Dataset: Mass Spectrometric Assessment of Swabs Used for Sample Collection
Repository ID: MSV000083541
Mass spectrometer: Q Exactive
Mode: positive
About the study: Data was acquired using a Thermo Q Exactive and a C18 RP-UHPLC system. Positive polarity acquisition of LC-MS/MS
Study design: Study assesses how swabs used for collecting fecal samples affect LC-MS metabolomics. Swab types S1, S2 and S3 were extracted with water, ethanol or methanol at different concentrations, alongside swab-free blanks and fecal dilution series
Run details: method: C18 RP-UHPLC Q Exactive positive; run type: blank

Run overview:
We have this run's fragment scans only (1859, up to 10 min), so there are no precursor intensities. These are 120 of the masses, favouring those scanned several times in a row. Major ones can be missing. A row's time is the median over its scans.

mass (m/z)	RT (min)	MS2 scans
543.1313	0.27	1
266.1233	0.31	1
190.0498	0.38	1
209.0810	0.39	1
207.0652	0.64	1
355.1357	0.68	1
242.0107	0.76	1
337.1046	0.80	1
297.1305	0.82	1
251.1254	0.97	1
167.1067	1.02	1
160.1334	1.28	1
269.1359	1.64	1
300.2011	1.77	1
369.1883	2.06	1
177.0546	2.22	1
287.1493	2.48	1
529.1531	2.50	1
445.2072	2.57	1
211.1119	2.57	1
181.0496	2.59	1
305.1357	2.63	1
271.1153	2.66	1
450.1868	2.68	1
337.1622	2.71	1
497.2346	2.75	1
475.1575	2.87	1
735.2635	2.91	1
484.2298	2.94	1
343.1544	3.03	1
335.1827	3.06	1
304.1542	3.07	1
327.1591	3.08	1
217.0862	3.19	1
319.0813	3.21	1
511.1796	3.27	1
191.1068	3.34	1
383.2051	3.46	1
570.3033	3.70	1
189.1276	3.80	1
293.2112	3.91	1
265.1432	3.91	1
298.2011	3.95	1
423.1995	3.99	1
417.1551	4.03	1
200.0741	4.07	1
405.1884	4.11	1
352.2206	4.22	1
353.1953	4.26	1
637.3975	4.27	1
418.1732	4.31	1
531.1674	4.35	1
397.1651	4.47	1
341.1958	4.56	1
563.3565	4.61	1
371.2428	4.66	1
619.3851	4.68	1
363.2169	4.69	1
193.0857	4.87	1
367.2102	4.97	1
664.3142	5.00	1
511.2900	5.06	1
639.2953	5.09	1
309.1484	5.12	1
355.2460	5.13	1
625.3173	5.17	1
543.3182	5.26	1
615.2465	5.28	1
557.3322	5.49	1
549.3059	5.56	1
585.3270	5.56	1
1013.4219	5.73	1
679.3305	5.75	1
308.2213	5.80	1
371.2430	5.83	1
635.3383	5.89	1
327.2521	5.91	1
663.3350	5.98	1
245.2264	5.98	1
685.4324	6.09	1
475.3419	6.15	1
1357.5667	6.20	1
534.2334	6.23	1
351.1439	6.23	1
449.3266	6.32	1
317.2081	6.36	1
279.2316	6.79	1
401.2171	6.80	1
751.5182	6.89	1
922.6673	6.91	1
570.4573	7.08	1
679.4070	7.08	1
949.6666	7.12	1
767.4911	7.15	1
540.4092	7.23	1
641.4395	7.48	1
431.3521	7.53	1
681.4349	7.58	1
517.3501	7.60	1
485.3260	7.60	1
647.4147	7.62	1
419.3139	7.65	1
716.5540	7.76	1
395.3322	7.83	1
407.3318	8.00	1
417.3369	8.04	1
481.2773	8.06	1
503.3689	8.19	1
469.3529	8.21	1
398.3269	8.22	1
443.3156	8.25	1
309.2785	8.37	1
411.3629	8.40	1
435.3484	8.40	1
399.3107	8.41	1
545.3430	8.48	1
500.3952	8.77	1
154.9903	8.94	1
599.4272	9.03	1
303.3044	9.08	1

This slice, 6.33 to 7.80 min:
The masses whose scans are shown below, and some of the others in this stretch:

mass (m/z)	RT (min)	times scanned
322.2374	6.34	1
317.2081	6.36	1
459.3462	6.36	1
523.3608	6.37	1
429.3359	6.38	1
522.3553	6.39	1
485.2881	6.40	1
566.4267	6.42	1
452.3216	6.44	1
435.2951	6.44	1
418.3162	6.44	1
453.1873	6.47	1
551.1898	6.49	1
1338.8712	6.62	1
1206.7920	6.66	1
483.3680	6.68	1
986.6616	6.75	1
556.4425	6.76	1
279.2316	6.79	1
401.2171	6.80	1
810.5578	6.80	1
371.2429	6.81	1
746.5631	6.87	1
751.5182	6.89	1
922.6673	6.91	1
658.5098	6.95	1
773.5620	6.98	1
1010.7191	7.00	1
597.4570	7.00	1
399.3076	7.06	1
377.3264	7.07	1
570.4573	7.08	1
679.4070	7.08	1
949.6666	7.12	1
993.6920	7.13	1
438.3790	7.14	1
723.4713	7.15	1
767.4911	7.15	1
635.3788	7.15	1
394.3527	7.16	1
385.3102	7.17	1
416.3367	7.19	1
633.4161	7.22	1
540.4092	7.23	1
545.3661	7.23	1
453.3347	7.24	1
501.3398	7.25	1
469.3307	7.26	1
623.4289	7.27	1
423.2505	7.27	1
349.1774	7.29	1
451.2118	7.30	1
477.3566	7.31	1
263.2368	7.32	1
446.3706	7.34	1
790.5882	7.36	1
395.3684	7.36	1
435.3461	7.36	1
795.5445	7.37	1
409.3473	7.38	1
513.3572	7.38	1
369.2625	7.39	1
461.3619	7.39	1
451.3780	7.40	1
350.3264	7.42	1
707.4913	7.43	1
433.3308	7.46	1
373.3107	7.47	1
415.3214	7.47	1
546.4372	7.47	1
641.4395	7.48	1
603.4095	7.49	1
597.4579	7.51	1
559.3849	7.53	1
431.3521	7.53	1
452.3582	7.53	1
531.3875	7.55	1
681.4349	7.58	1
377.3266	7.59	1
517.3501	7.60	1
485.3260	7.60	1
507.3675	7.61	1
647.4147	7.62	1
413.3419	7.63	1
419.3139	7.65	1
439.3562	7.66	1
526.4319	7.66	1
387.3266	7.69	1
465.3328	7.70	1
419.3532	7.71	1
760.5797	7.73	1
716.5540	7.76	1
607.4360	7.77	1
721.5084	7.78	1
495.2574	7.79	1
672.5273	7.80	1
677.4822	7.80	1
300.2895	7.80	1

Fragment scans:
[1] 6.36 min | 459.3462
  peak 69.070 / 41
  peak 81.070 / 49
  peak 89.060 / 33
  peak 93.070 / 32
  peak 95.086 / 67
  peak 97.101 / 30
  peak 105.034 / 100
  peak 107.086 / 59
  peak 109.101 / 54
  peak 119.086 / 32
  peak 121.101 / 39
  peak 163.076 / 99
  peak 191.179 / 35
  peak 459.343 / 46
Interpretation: Likely formula C29H46O4 ([M+H]+, ion C29H47O4+). Confidence 0.79.
Fragment ions: 459.343: C29H47O4+ precursor | 191.179: C14H23+ | 163.076: C10H11O2+ | 119.086: C9H11+ | 109.101: C8H13+ | 107.086: C8H11+ | 105.034: C7H5O+ | 97.101: C7H13+ | 95.086: C7H11+ | 93.070: C7H9+ | 81.070: C6H9+ | 69.070: C5H9+

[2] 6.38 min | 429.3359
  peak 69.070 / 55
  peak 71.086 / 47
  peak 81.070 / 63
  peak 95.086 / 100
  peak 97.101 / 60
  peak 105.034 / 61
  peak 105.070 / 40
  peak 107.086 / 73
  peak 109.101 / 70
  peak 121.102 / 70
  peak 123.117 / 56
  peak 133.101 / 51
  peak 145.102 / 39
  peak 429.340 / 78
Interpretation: Formula C28H44O3, ion [M+H]+. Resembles Ergosterol peroxide (CC(C)C(C)C=CC(C)C1CCC2C1(C)CCC1C23C=CC2(CC(O)CCC12C)OO3) but not peak for peak; possibly an isomer. Class: Steroids and steroid derivatives.
Fragment ions: 429.340: C28H45O3+ precursor | 145.102: C11H13+ | 123.117: C9H15+ | 109.101: C8H13+ | 107.086: C8H11+ | 105.070: C8H9+ | 97.101: C7H13+ | 95.086: C7H11+ | 81.070: C6H9+ | 71.086: C5H11+ | 69.070: C5H9+

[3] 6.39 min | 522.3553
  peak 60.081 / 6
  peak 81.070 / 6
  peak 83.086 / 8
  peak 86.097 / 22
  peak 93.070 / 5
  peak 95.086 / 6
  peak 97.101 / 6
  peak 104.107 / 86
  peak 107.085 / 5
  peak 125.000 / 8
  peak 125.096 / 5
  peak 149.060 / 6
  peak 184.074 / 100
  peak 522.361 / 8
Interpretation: Level 3: LPC 18:1 | C26H52NO7P | [M+H]+. The chain is known only by its carbons and double bonds.
Fragment ions: 522.361: C26H53NO7P+ precursor | 184.074: C5H15NO4P+ | 149.060: C9H9O2+ | 125.000: C2H6O4P+ | 107.085: C8H11+ | 104.107: C5H14NO+ | 97.101: C7H13+ | 95.086: C7H11+ | 93.070: C7H9+ | 86.097: C5H12N+ | 83.086: C6H11+ | 81.070: C6H9+ | 60.081: C3H10N+

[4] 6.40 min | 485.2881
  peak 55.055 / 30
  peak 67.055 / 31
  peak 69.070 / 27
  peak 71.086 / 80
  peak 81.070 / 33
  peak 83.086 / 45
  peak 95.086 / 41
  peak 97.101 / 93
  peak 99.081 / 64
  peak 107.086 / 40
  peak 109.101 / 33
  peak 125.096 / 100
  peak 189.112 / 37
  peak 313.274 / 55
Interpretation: Tentative formulas, best first: C22H46O9P+, score 0.40; C29H41O6+, score 0.21. Low-mass fragments fit 109.101 C8H13+, 107.086 C8H11+, 99.081 C6H11O+, 97.101 C7H13+, 95.086 C7H11+, 83.086 C6H11+, 81.070 C6H9+, 71.086 C5H11+, 69.070 C5H9+, 67.055 C5H7+, 55.055 C4H7+.

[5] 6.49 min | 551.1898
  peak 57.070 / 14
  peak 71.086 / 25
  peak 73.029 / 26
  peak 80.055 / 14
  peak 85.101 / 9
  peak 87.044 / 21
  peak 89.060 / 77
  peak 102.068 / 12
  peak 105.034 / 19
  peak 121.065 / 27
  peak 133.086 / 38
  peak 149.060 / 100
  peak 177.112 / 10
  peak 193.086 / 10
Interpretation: Ion formula probably C30H31O10+. Another ion of the same compound would help confirm this. Confidence 0.89.
Fragment ions: 193.086: C11H13O3+ | 177.112: C8H17O4+ | 149.060: C9H9O2+ | 121.065: C8H9O+ | 105.034: C7H5O+ | 89.060: C4H9O2+ | 87.044: C4H7O2+ | 85.101: C6H13+ | 73.029: C3H5O2+ | 71.086: C5H11+ | 57.070: C4H9+

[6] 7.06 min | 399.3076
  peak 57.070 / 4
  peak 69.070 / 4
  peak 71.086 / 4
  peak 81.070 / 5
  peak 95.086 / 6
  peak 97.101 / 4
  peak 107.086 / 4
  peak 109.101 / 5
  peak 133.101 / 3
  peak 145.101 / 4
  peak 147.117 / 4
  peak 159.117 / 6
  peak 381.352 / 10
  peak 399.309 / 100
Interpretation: Composition C21H44NaO5+; not identified further. Another ion of the same compound would help confirm this. Confidence 0.98.
Fragment ions: 399.309: C21H44NaO5+ precursor | 159.117: C12H15+ | 147.117: C11H15+ | 145.101: C11H13+ | 109.101: C8H13+ | 107.086: C8H11+ | 97.101: C7H13+ | 95.086: C7H11+ | 81.070: C6H9+ | 71.086: C5H11+ | 69.070: C5H9+ | 57.070: C4H9+

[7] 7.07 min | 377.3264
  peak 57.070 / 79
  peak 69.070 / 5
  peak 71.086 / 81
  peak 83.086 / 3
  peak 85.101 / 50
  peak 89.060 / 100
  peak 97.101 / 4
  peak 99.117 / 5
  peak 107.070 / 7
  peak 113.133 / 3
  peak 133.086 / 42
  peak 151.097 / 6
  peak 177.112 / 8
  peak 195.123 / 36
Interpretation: Tentatively 2-[2-[2-(2-tridecoxyethoxy)ethoxy]ethoxy]ethanol, CCCCCCCCCCCCCOCCOCCOCCOCCO or a related isomer (C21H44O5, [M+H]+). Confidence 0.58. Class: Organooxygen compounds.
Fragment ions: 195.123: C8H19O5+ loss of C13H26 | 151.097: C6H15O4+ | 107.070: C4H11O3+ | 99.117: C7H15+ | 85.101: C6H13+ | 71.086: C5H11+ | 69.070: C5H9+ | 57.070: C4H9+

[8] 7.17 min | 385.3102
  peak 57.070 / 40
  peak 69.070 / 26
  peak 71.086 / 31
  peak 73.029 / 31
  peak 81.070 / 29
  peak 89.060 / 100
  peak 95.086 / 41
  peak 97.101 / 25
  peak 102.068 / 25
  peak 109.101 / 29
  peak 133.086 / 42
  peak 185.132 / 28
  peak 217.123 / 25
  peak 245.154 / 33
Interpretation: Ion formula probably C26H41O2+. Another ion of the same compound would help confirm this. Confidence 0.77.
Fragment ions: 245.154: C16H21O2+ loss of C10H20 | 217.123: C14H17O2+ loss of C12H24 | 185.132: C14H17+ | 109.101: C8H13+ | 97.101: C7H13+ | 95.086: C7H11+ | 81.070: C6H9+ | 73.029: C3H5O2+ | 71.086: C5H11+ | 69.070: C5H9+ | 57.070: C4H9+

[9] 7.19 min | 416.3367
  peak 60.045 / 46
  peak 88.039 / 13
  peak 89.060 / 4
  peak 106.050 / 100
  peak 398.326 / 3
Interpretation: Likely formula C23H45NO5 ([M+H]+, ion C23H46NO5+). Confidence 0.99.
Fragment ions: 106.050: C3H8NO3+ | 88.039: C3H6NO2+ | 60.045: C2H6NO+
Candidates for C23H45NO5 [M+H]+, with the chance of each: CCCCCCCCCCCCCCCCCCC(O)C(=O)NC(CO)C(=O)O (in silico), p=0.19 | CCCCCCCCCCCCCCCCCC(O)CC(=O)NC(CO)C(=O)O (in silico), p=0.05 | none of these, p=0.76

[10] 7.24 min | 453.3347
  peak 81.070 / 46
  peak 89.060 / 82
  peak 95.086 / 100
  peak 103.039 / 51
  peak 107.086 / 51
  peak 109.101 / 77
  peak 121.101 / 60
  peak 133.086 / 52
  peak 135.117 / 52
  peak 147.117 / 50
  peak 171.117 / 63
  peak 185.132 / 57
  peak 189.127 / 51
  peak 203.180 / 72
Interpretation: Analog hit: Ursolic acid | CC1CCC2(C(=O)O)CCC3(C)C(=CCC4C5(C)CCC(O)C(C)(C)C5CCC43C)C2C1C | [M+H-H2O]+ | delta +13.9793 | +O -H2. (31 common, 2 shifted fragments) Ion formula C30H45O3+. The link is tentative.
Fragment ions: 203.180: C15H23+ | 189.127: C13H17O+ | 147.117: C11H15+ | 135.117: C10H15+ | 109.101: C8H13+ | 107.086: C8H11+ | 95.086: C7H11+ | 81.070: C6H9+

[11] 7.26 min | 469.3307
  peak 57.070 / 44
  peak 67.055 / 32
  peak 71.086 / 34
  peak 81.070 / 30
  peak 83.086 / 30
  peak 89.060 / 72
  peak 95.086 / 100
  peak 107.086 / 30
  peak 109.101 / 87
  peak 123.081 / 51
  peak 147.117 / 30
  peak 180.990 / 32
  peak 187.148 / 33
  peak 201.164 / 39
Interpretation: Composition C30H45O4+; not identified further. Confidence 1.00.
Fragment ions: 201.164: C15H21+ | 187.148: C14H19+ | 147.117: C11H15+ | 123.081: C8H11O+ | 109.101: C8H13+ | 107.086: C8H11+ | 95.086: C7H11+ | 83.086: C6H11+ | 81.070: C6H9+ | 71.086: C5H11+ | 67.055: C5H7+ | 57.070: C4H9+

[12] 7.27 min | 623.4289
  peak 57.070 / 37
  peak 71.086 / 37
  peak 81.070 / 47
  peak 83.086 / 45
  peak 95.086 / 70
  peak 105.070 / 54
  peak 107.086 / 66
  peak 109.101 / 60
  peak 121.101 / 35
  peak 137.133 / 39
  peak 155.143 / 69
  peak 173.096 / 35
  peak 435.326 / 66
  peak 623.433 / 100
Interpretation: Composition C39H59O6+; not identified further. Confidence 0.96.
Fragment ions: 623.433: C39H59O6+ precursor | 435.326: C30H43O2+ loss of C9H16O4 | 173.096: C12H13O+ | 155.143: C10H19O+ | 137.133: C10H17+ | 109.101: C8H13+ | 107.086: C8H11+ | 105.070: C8H9+ | 95.086: C7H11+ | 83.086: C6H11+ | 81.070: C6H9+ | 71.086: C5H11+ | 57.070: C4H9+

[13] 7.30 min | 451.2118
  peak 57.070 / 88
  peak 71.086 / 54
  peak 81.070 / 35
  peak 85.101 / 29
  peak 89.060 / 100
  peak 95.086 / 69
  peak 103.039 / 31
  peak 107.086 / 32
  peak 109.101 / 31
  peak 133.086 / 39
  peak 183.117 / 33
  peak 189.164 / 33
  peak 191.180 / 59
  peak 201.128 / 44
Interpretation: Tentative formulas, best first: C27H31O6+, score 0.86. If C27H31O6+: fragment formulas: 201.128 C14H17O+, 191.180 C14H23+, 189.164 C14H21+, 183.117 C14H15+, 109.101 C8H13+, 107.086 C8H11+, 103.039 C4H7O3+, 95.086 C7H11+, 85.101 C6H13+, 81.070 C6H9+, 71.086 C5H11+, 57.070 C4H9+.

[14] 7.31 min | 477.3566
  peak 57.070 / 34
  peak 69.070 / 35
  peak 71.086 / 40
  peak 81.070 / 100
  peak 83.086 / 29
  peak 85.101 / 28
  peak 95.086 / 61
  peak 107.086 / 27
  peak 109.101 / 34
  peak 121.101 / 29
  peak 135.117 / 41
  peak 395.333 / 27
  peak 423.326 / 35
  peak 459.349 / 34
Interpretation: Likely formula C29H48O5 ([M+H]+, ion C29H49O5+). Confidence 0.75.
Fragment ions: 459.349: C29H47O4+ loss of H2O | 423.326: C29H43O2+ loss of 3 H2O | 395.333: C28H43O+ | 135.117: C10H15+ | 109.101: C8H13+ | 107.086: C8H11+ | 95.086: C7H11+ | 85.101: C6H13+ | 83.086: C6H11+ | 81.070: C6H9+ | 71.086: C5H11+ | 69.070: C5H9+ | 57.070: C4H9+

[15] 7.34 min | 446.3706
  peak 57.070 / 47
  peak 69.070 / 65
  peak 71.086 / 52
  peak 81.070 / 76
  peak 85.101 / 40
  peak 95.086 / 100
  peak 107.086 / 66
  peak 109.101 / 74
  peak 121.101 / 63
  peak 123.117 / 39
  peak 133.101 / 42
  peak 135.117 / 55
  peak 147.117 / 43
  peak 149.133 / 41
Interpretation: Low-mass fragments fit 149.133 C11H17+, 147.117 C11H15+, 135.117 C10H15+, 123.117 C9H15+, 109.101 C8H13+, 107.086 C8H11+, 95.086 C7H11+, 85.101 C6H13+, 81.070 C6H9+, 71.086 C5H11+, 69.070 C5H9+, 57.070 C4H9+.

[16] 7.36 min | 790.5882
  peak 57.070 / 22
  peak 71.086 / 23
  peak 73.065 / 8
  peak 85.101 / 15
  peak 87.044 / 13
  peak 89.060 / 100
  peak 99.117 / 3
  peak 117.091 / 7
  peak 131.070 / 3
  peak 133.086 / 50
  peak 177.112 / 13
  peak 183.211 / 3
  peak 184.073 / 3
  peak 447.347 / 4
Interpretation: Likely formula C39H80O14 ([M+NH4]+, ion C39H84NO14+). Confidence 0.90.
Fragment ions: 177.112: C8H17O4+ | 117.091: C6H13O2+ | 89.060: C4H9O2+ | 87.044: C4H7O2+ | 85.101: C6H13+ | 73.065: C4H9O+ | 71.086: C5H11+ | 57.070: C4H9+
Candidates for C39H80O14 [M+NH4]+, with the chance of each: CCCCCCCCCCCCCOCCOCCOCCOCCOCCOCCOCCOCCOCCOCCOCCOCCOCCO, p=0.26 | CC(C)CCCCCCCCCCOCCOCCOCCOCCOCCOCCOCCOCCOCCOCCOCCOCCOCCO, p=0.05 | none of these, p=0.69

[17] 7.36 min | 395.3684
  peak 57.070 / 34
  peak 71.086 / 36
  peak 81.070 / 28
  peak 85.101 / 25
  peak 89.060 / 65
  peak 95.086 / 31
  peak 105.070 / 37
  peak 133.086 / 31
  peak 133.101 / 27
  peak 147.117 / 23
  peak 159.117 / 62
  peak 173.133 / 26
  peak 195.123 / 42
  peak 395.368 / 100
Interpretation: Ion formula probably C29H47+. Confidence 0.57.
Fragment ions: 395.368: C29H47+ precursor | 173.133: C13H17+ | 159.117: C12H15+ | 147.117: C11H15+ | 105.070: C8H9+ | 95.086: C7H11+ | 85.101: C6H13+ | 81.070: C6H9+ | 71.086: C5H11+ | 57.070: C4H9+

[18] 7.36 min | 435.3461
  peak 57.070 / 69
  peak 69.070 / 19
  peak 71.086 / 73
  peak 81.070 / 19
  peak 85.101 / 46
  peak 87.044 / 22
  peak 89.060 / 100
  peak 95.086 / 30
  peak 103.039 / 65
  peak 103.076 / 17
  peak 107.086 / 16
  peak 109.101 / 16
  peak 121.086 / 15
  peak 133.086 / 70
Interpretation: Composition C27H47O4+; not identified further. This scan alone may not settle the call. Confidence 0.93.
Fragment ions: 109.101: C8H13+ | 107.086: C8H11+ | 103.076: C5H11O2+ | 103.039: C4H7O3+ | 95.086: C7H11+ | 87.044: C4H7O2+ | 85.101: C6H13+ | 81.070: C6H9+ | 71.086: C5H11+ | 69.070: C5H9+ | 57.070: C4H9+
Candidates for C27H46O4 [M+H]+, with the chance of each: cholest-7-en-3beta,5alpha,6alpha,9alpha-tetrol, CC(C)CCCC(C)C1CCC2C3=CC(O)C4(O)CC(O)CCC4(C)C3(O)CCC21C, p=0.04 | CC(C)CCCC(C)C1CCC2C3CC(=O)OC4(O)CC(O)CCC4(C)C3CCC12C (in silico), p=0.03 | CC(C)CCCC(C)C1CCC2C3OC(=O)CC4C(O)C(O)CCC4(C)C3CCC12C, p=0.03 | none of these, p=0.90

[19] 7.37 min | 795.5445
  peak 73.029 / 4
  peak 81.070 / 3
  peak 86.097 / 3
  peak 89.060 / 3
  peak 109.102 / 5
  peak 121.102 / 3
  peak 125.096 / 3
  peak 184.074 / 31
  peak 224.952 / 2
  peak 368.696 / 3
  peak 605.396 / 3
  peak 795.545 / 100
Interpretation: Comes out with scan 16, and together they fit one molecule, C39H80O14, as [M+NH4]+ there and [M+Na]+ here. From this scan alone: Low-mass fragments fit 109.102 C8H13+, 89.060 C4H9O2+, 86.097 C5H12N+, 81.070 C6H9+, 73.029 C3H5O2+.

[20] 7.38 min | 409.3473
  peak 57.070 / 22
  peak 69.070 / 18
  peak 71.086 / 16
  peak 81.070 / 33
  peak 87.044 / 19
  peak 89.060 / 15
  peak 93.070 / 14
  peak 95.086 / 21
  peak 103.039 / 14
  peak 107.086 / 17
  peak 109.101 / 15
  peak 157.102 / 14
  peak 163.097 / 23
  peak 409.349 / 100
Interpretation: Ion formula probably C29H45O+. Another ion of the same compound would help confirm this. Confidence 0.77.
Fragment ions: 409.349: C29H45O+ precursor | 157.102: C12H13+ | 109.101: C8H13+ | 107.086: C8H11+ | 95.086: C7H11+ | 93.070: C7H9+ | 81.070: C6H9+ | 71.086: C5H11+ | 69.070: C5H9+ | 57.070: C4H9+

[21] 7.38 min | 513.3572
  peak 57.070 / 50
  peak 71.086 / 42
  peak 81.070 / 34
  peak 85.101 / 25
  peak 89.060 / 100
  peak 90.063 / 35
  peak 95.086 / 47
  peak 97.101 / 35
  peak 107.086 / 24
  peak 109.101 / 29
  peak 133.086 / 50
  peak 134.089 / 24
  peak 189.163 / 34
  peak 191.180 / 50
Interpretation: Likely formula C32H48O5 ([M+H]+, ion C32H49O5+). Confidence 0.97.
Fragment ions: 191.180: C14H23+ | 189.163: C14H21+ | 109.101: C8H13+ | 107.086: C8H11+ | 97.101: C7H13+ | 95.086: C7H11+ | 85.101: C6H13+ | 81.070: C6H9+ | 71.086: C5H11+ | 57.070: C4H9+

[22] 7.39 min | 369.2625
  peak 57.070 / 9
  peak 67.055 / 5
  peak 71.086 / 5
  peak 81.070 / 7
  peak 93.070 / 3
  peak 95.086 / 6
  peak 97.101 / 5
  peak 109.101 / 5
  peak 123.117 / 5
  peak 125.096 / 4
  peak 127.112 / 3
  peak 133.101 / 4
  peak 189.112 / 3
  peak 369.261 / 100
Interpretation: Tentative formulas, best first: C21H37O5+, score 0.58. If C21H37O5+: assigned product ions: 189.112 C9H17O4+, 127.112 C8H15O+, 123.117 C9H15+, 109.101 C8H13+, 97.101 C7H13+, 95.086 C7H11+, 93.070 C7H9+, 81.070 C6H9+, 71.086 C5H11+, 67.055 C5H7+, 57.070 C4H9+.

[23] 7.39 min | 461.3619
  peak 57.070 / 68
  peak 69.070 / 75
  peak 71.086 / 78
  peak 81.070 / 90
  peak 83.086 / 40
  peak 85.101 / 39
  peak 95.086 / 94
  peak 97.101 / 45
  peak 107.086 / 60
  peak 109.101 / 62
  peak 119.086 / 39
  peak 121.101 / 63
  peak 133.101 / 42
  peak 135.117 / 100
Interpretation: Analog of Protopanaxatriol (CC(C)=CCCC(C)(O)C1CCC2(C)C1C(O)CC1C3(C)CCC(O)C(C)(C)C3C(O)CC12C); mass difference -16.0313, -CH4. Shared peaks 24, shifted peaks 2. Ion C29H49O4+, neutral C29H48O4. The link is tentative.
Fragment ions: 135.117: C10H15+ | 119.086: C9H11+ | 109.101: C8H13+ | 107.086: C8H11+ | 95.086: C7H11+ | 83.086: C6H11+ | 81.070: C6H9+ | 69.070: C5H9+ | 57.070: C4H9+

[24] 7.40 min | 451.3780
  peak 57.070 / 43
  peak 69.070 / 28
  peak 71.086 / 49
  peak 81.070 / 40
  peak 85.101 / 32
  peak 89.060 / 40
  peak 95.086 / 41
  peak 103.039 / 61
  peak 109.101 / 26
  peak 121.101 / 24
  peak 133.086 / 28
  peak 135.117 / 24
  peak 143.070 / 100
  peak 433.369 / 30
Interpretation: Losses from the precursor: H2O to 433.369. Low-mass fragments fit 143.070 C7H11O3+, 135.117 C10H15+, 109.101 C8H13+, 103.039 C4H7O3+, 95.086 C7H11+, 89.060 C4H9O2+, 85.101 C6H13+, 81.070 C6H9+, 71.086 C5H11+, 69.070 C5H9+, 57.070 C4H9+. Possible markers: 89.060 (polyethylene glycol unit).

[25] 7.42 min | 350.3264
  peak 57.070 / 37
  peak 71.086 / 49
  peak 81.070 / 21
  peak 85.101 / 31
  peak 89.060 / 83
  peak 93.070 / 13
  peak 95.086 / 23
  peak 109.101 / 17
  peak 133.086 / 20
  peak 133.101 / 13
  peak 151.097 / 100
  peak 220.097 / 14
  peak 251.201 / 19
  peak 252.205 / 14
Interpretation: Likely formula C19H40O4 ([M+NH4]+, ion C19H44NO4+). Confidence 0.92. Class: Organooxygen compounds.
Fragment ions: 151.097: C6H15O4+ loss of C13H29N | 109.101: C8H13+ | 95.086: C7H11+ | 93.070: C7H9+ | 85.101: C6H13+ | 81.070: C6H9+ | 71.086: C5H11+ | 57.070: C4H9+
Candidates for C19H40O4 [M+NH4]+, with the chance of each: 2-[2-(2-tridecoxyethoxy)ethoxy]ethanol, CCCCCCCCCCCCCOCCOCCOCCO, p=0.44 | 2-[2-[2-(11-methyldodecoxy)ethoxy]ethoxy]ethanol, CC(C)CCCCCCCCCCOCCOCCOCCO, p=0.04 | none of these, p=0.52

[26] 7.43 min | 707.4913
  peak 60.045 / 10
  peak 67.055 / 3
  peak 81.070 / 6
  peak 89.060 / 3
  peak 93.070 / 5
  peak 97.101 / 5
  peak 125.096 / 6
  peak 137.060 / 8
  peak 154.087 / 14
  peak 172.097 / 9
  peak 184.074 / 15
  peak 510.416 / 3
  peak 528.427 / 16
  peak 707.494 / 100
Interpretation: Low-mass fragments fit 172.097 C8H14NO3+, 154.087 C8H12NO2+, 97.101 C7H13+, 93.070 C7H9+, 89.060 C4H9O2+, 81.070 C6H9+, 67.055 C5H7+, 60.045 C2H6NO+. Possible markers: 89.060 (polyethylene glycol unit).

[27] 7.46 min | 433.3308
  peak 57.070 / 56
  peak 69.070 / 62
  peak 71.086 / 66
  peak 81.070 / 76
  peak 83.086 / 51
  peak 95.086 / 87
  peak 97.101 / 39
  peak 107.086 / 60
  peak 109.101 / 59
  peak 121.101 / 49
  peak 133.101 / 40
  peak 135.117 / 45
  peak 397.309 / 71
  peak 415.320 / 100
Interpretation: Level 3: related to the [M+H-H2O]+ ion of cholestan-6-oxo-3,5-diol (LMST01010126), CC(C)CCCC(C)C1CCC2C3CC(=O)C4(O)CC(O)CCC4(C)C3CCC12C, with +O2 (+31.9898 Da). (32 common, 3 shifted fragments) Ion formula C27H45O4+. Most simply two more oxygens, position undetermined. The scaffold is a hypothesis.
Fragment ions: 415.320: C27H43O3+ loss of H2O | 397.309: C27H41O2+ loss of 2 H2O | 135.117: C10H15+ | 109.101: C8H13+ | 107.086: C8H11+ | 97.101: C7H13+ | 95.086: C7H11+ | 83.086: C6H11+ | 81.070: C6H9+ | 71.086: C5H11+ | 69.070: C5H9+ | 57.070: C4H9+

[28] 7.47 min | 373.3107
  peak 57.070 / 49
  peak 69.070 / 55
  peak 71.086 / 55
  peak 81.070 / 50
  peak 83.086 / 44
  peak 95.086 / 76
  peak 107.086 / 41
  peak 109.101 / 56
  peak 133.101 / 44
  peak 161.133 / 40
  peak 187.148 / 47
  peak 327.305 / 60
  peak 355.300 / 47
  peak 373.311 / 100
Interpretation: Ion formula probably C25H41O2+. Confidence 0.77.
Fragment ions: 373.311: C25H41O2+ precursor | 355.300: C25H39O+ loss of H2O | 327.305: C24H39+ loss of CH2O2 | 187.148: C14H19+ loss of C11H22O2 | 161.133: C12H17+ | 109.101: C8H13+ | 107.086: C8H11+ | 95.086: C7H11+ | 83.086: C6H11+ | 81.070: C6H9+ | 71.086: C5H11+ | 69.070: C5H9+ | 57.070: C4H9+

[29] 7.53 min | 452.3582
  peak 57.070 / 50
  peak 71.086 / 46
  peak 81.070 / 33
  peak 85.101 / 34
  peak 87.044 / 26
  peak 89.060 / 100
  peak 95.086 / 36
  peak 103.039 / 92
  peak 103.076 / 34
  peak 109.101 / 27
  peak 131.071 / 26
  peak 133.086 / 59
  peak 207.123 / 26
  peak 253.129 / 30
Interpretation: Ion formula probably C23H50NO7+. Confidence 0.59.
Fragment ions: 253.129: C10H21O7+ loss of C13H29N | 207.123: C9H19O5+ | 131.071: C6H11O3+ | 109.101: C8H13+ | 103.076: C5H11O2+ | 103.039: C4H7O3+ | 95.086: C7H11+ | 89.060: C4H9O2+ | 87.044: C4H7O2+ | 85.101: C6H13+ | 81.070: C6H9+ | 71.086: C5H11+ | 57.070: C4H9+
Candidates for C23H46O7 [M+NH4]+, with the chance of each: CCCCCCCCCCCCCOC(=O)COCCOCCOCCOCCO, p=0.10 | CCCCCCCCCCCCCOCCOCCOCCOCCOCC(=O)O, p=0.06 | C=CCCCCCCCCCOCCOCCOCCOCCOCCOCCO, p=0.04 | none of these, p=0.80

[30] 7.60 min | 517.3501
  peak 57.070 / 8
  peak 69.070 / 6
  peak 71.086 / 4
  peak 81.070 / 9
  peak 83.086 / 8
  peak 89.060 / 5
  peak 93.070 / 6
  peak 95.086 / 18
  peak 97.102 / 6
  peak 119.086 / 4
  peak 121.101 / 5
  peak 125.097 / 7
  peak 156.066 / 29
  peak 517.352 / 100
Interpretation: Ion formula probably C29H50NaO6+. Another ion of the same compound would help confirm this. Confidence 0.68.
Fragment ions: 517.352: C29H50NaO6+ precursor | 119.086: C9H11+ | 97.102: C7H13+ | 95.086: C7H11+ | 93.070: C7H9+ | 83.086: C6H11+ | 81.070: C6H9+ | 71.086: C5H11+ | 69.070: C5H9+ | 57.070: C4H9+

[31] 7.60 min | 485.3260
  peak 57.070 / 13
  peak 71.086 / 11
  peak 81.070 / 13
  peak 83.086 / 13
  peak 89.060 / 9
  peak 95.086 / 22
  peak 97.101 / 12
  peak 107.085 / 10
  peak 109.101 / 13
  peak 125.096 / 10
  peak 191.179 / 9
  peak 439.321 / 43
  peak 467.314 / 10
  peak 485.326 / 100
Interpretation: Likely formula C30H44O5 ([M+H]+, ion C30H45O5+). Confidence 0.97.
Fragment ions: 485.326: C30H45O5+ precursor | 439.321: C29H43O3+ loss of CH2O2 | 191.179: C14H23+ | 109.101: C8H13+ | 107.085: C8H11+ | 97.101: C7H13+ | 95.086: C7H11+ | 83.086: C6H11+ | 81.070: C6H9+ | 71.086: C5H11+ | 57.070: C4H9+

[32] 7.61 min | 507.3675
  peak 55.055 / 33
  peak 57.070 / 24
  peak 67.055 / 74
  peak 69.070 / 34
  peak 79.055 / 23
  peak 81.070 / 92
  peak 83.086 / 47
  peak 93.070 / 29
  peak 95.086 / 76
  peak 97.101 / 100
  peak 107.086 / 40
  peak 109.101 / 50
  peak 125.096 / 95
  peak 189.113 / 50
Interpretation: Tentative formulas, best first: C30H51O6+, score 0.90. If C30H51O6+: fragment formulas: 189.113 C9H17O4+, 109.101 C8H13+, 107.086 C8H11+, 97.101 C7H13+, 95.086 C7H11+, 93.070 C7H9+, 83.086 C6H11+, 81.070 C6H9+, 79.055 C6H7+, 69.070 C5H9+, 67.055 C5H7+, 57.070 C4H9+, 55.055 C4H7+.

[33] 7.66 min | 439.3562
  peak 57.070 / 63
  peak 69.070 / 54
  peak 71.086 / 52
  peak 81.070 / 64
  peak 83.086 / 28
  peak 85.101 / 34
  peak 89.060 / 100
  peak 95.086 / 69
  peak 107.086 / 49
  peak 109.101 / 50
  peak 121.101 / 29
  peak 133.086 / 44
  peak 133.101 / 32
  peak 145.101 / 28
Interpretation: Composition C30H47O2+; not identified further. Confidence 0.97.
Fragment ions: 145.101: C11H13+ | 109.101: C8H13+ | 107.086: C8H11+ | 95.086: C7H11+ | 85.101: C6H13+ | 83.086: C6H11+ | 81.070: C6H9+ | 71.086: C5H11+ | 69.070: C5H9+ | 57.070: C4H9+

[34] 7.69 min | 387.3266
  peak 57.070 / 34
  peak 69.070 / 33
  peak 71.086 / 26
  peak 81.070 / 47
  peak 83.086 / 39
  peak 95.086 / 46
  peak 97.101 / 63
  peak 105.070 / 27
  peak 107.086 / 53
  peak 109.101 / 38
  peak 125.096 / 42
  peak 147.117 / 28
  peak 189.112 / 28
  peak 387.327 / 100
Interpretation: Ion formula probably C26H43O2+. Confidence 0.63.
Fragment ions: 387.327: C26H43O2+ precursor | 147.117: C11H15+ | 109.101: C8H13+ | 107.086: C8H11+ | 105.070: C8H9+ | 97.101: C7H13+ | 95.086: C7H11+ | 83.086: C6H11+ | 81.070: C6H9+ | 71.086: C5H11+ | 69.070: C5H9+ | 57.070: C4H9+

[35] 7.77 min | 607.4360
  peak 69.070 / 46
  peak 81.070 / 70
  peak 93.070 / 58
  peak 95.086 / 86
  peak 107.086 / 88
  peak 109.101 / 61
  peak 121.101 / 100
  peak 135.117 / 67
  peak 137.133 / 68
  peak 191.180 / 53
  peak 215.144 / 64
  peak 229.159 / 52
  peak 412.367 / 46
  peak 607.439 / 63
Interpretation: Composition C39H59O5+; not identified further. Another ion of the same compound would help confirm this. Confidence 0.90.
Fragment ions: 607.439: C39H59O5+ precursor | 229.159: C16H21O+ | 215.144: C15H19O+ | 191.180: C14H23+ | 137.133: C10H17+ | 135.117: C10H15+ | 109.101: C8H13+ | 107.086: C8H11+ | 95.086: C7H11+ | 93.070: C7H9+ | 81.070: C6H9+ | 69.070: C5H9+

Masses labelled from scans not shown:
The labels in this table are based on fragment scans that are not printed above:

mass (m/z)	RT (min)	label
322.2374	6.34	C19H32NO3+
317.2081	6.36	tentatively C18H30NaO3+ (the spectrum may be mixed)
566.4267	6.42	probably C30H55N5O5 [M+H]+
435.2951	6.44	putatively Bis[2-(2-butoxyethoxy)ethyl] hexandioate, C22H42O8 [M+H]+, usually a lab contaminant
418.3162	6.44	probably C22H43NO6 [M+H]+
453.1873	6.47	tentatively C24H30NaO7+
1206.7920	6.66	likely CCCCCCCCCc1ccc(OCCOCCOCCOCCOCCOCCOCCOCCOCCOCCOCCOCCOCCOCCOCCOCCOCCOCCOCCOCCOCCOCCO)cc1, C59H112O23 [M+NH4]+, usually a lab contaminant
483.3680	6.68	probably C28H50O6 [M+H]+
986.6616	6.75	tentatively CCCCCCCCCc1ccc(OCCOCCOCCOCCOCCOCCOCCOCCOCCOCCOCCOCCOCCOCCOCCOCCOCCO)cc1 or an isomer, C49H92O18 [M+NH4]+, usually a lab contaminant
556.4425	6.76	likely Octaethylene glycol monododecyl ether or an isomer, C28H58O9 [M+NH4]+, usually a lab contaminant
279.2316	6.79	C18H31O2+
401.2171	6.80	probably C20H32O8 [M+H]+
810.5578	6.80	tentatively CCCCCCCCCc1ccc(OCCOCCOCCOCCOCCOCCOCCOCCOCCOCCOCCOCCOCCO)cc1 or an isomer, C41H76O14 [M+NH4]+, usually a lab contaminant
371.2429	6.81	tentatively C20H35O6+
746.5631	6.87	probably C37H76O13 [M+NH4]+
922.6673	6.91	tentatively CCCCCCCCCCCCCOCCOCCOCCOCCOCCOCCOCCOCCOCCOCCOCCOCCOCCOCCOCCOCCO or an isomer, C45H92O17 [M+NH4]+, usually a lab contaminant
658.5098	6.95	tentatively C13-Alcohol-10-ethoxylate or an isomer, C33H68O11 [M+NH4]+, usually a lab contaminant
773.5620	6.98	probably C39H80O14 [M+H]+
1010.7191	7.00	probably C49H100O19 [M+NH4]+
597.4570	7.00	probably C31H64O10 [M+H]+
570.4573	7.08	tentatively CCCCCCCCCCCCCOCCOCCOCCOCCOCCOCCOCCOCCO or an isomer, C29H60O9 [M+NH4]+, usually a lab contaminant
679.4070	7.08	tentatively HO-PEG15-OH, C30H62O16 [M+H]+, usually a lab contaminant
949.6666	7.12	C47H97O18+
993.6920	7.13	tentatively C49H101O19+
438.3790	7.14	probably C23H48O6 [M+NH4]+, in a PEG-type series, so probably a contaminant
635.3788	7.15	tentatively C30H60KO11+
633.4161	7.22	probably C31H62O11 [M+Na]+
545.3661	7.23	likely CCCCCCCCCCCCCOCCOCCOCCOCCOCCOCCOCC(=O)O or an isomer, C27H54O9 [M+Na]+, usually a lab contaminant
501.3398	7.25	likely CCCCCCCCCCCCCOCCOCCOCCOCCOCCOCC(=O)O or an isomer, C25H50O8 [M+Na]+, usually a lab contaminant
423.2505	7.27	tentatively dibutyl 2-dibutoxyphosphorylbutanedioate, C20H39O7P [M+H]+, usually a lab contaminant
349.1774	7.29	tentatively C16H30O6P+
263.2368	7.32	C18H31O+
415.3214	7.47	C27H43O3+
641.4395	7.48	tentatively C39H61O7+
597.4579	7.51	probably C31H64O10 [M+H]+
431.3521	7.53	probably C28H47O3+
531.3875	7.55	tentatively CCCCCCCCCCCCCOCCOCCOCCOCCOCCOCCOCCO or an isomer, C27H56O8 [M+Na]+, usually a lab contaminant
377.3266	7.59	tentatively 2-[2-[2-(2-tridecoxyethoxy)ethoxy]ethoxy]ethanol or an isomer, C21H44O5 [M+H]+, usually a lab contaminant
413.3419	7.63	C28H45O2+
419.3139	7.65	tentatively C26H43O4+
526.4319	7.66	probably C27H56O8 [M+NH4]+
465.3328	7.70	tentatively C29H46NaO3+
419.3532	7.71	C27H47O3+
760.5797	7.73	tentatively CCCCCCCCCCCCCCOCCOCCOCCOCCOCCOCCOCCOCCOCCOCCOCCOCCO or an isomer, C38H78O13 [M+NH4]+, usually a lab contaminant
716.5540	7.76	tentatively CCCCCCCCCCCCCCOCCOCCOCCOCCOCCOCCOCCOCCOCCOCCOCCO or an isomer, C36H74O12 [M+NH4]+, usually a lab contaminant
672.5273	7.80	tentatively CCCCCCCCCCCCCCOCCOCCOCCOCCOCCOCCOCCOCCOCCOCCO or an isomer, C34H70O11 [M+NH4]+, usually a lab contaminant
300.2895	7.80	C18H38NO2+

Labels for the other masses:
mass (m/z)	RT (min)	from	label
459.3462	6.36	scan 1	probably C29H46O4 [M+H]+
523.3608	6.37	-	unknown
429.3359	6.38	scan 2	tentatively Ergosterol peroxide or an isomer, C28H44O3 [M+H]+
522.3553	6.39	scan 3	LPC 18:1, C26H52NO7P [M+H]+
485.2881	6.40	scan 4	unknown
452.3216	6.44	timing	probably [M+NH4]+ of the molecule that gives 435.2951 (putatively Bis[2-(2-butoxyethoxy)ethyl] hexandioate), usually a lab contaminant
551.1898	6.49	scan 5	tentatively C30H31O10+
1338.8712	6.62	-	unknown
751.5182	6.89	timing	probably [M+Na]+ of the molecule that gives 746.5631 (C37H76O13)
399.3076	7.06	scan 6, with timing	probably [M+Na]+ of the molecule that gives 377.3264 (C21H44O5), usually a lab contaminant
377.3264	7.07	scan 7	tentatively 2-[2-[2-(2-tridecoxyethoxy)ethoxy]ethoxy]ethanol or an isomer, C21H44O5 [M+H]+, usually a lab contaminant
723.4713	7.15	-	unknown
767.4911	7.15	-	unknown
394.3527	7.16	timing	probably [M+NH4]+ of the molecule that gives 377.3264 (C21H44O5), usually a lab contaminant
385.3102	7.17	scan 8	tentatively C26H41O2+
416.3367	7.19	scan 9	probably C23H45NO5 [M+H]+
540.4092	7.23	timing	probably [M+NH4]+ of the molecule that gives 545.3661 (likely CCCCCCCCCCCCCOCCOCCOCCOCCOCCOCCOCC(=O)O or an isomer), usually a lab contaminant
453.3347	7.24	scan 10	C30H45O3+
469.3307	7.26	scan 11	C30H45O4+
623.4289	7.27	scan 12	C39H59O6+
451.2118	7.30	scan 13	unknown
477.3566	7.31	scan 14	probably C29H48O5 [M+H]+
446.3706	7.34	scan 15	unknown
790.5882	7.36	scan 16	probably C39H80O14 [M+NH4]+
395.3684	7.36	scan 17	tentatively C29H47+
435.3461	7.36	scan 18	probably C27H47O4+
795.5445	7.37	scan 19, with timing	probably [M+Na]+ of the molecule that gives 790.5882 (C39H80O14)
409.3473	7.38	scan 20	tentatively C29H45O+
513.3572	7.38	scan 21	probably C32H48O5 [M+H]+
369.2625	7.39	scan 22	unknown
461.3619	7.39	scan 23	C29H49O4+
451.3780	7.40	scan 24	unknown
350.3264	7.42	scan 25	probably C19H40O4 [M+NH4]+, in a PEG-type series, so probably a contaminant
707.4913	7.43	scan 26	unknown
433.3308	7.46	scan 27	C27H45O4+
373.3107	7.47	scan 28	tentatively C25H41O2+
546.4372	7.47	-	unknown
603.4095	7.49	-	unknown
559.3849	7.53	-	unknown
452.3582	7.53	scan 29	tentatively C23H50NO7+
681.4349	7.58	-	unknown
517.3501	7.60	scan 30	tentatively C29H50NaO6+
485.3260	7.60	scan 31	probably C30H44O5 [M+H]+
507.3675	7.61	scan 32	unknown
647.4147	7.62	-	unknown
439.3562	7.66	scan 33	C30H47O2+
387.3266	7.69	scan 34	tentatively C26H43O2+
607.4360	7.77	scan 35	probably C39H59O5+
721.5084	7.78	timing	probably [M+Na]+ of the molecule that gives 716.5540 (C36H74O12), usually a lab contaminant
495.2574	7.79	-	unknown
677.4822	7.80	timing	probably [M+Na]+ of the molecule that gives 672.5273 (C34H70O11), usually a lab contaminant

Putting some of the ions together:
- At 6.44 min, 2 masses probably come from one molecule, putatively Bis[2-(2-butoxyethoxy)ethyl] hexandioate (C22H42O8), usually a lab contaminant: 435.2951 [M+H]+ and 452.3216 [M+NH4]+.
- At 6.87 min, 2 masses probably come from one molecule, C37H76O13: 746.5631 [M+NH4]+ and 751.5182 [M+Na]+.
- At 7.07 min, 3 masses probably come from one molecule, tentatively 2-[2-[2-(2-tridecoxyethoxy)ethoxy]ethoxy]ethanol or an isomer (C21H44O5), usually a lab contaminant: 377.3264 [M+H]+, 399.3076 [M+Na]+ and 394.3527 [M+NH4]+.
- At 7.23 min, 2 masses probably come from one molecule, likely CCCCCCCCCCCCCOCCOCCOCCOCCOCCOCCOCC(=O)O or an isomer (C27H54O9), usually a lab contaminant: 545.3661 [M+Na]+ and 540.4092 [M+NH4]+.
- At 7.36 min, 2 masses probably come from one molecule, C39H80O14: 790.5882 [M+NH4]+ and 795.5445 [M+Na]+.
- At 7.76 min, 2 masses probably come from one molecule, tentatively CCCCCCCCCCCCCCOCCOCCOCCOCCOCCOCCOCCOCCOCCOCCOCCO or an isomer (C36H74O12), usually a lab contaminant: 716.5540 [M+NH4]+ and 721.5084 [M+Na]+.
- At 7.80 min, 2 masses probably come from one molecule, tentatively CCCCCCCCCCCCCCOCCOCCOCCOCCOCCOCCOCCOCCOCCOCCO or an isomer (C34H70O11), usually a lab contaminant: 672.5273 [M+NH4]+ and 677.4822 [M+Na]+.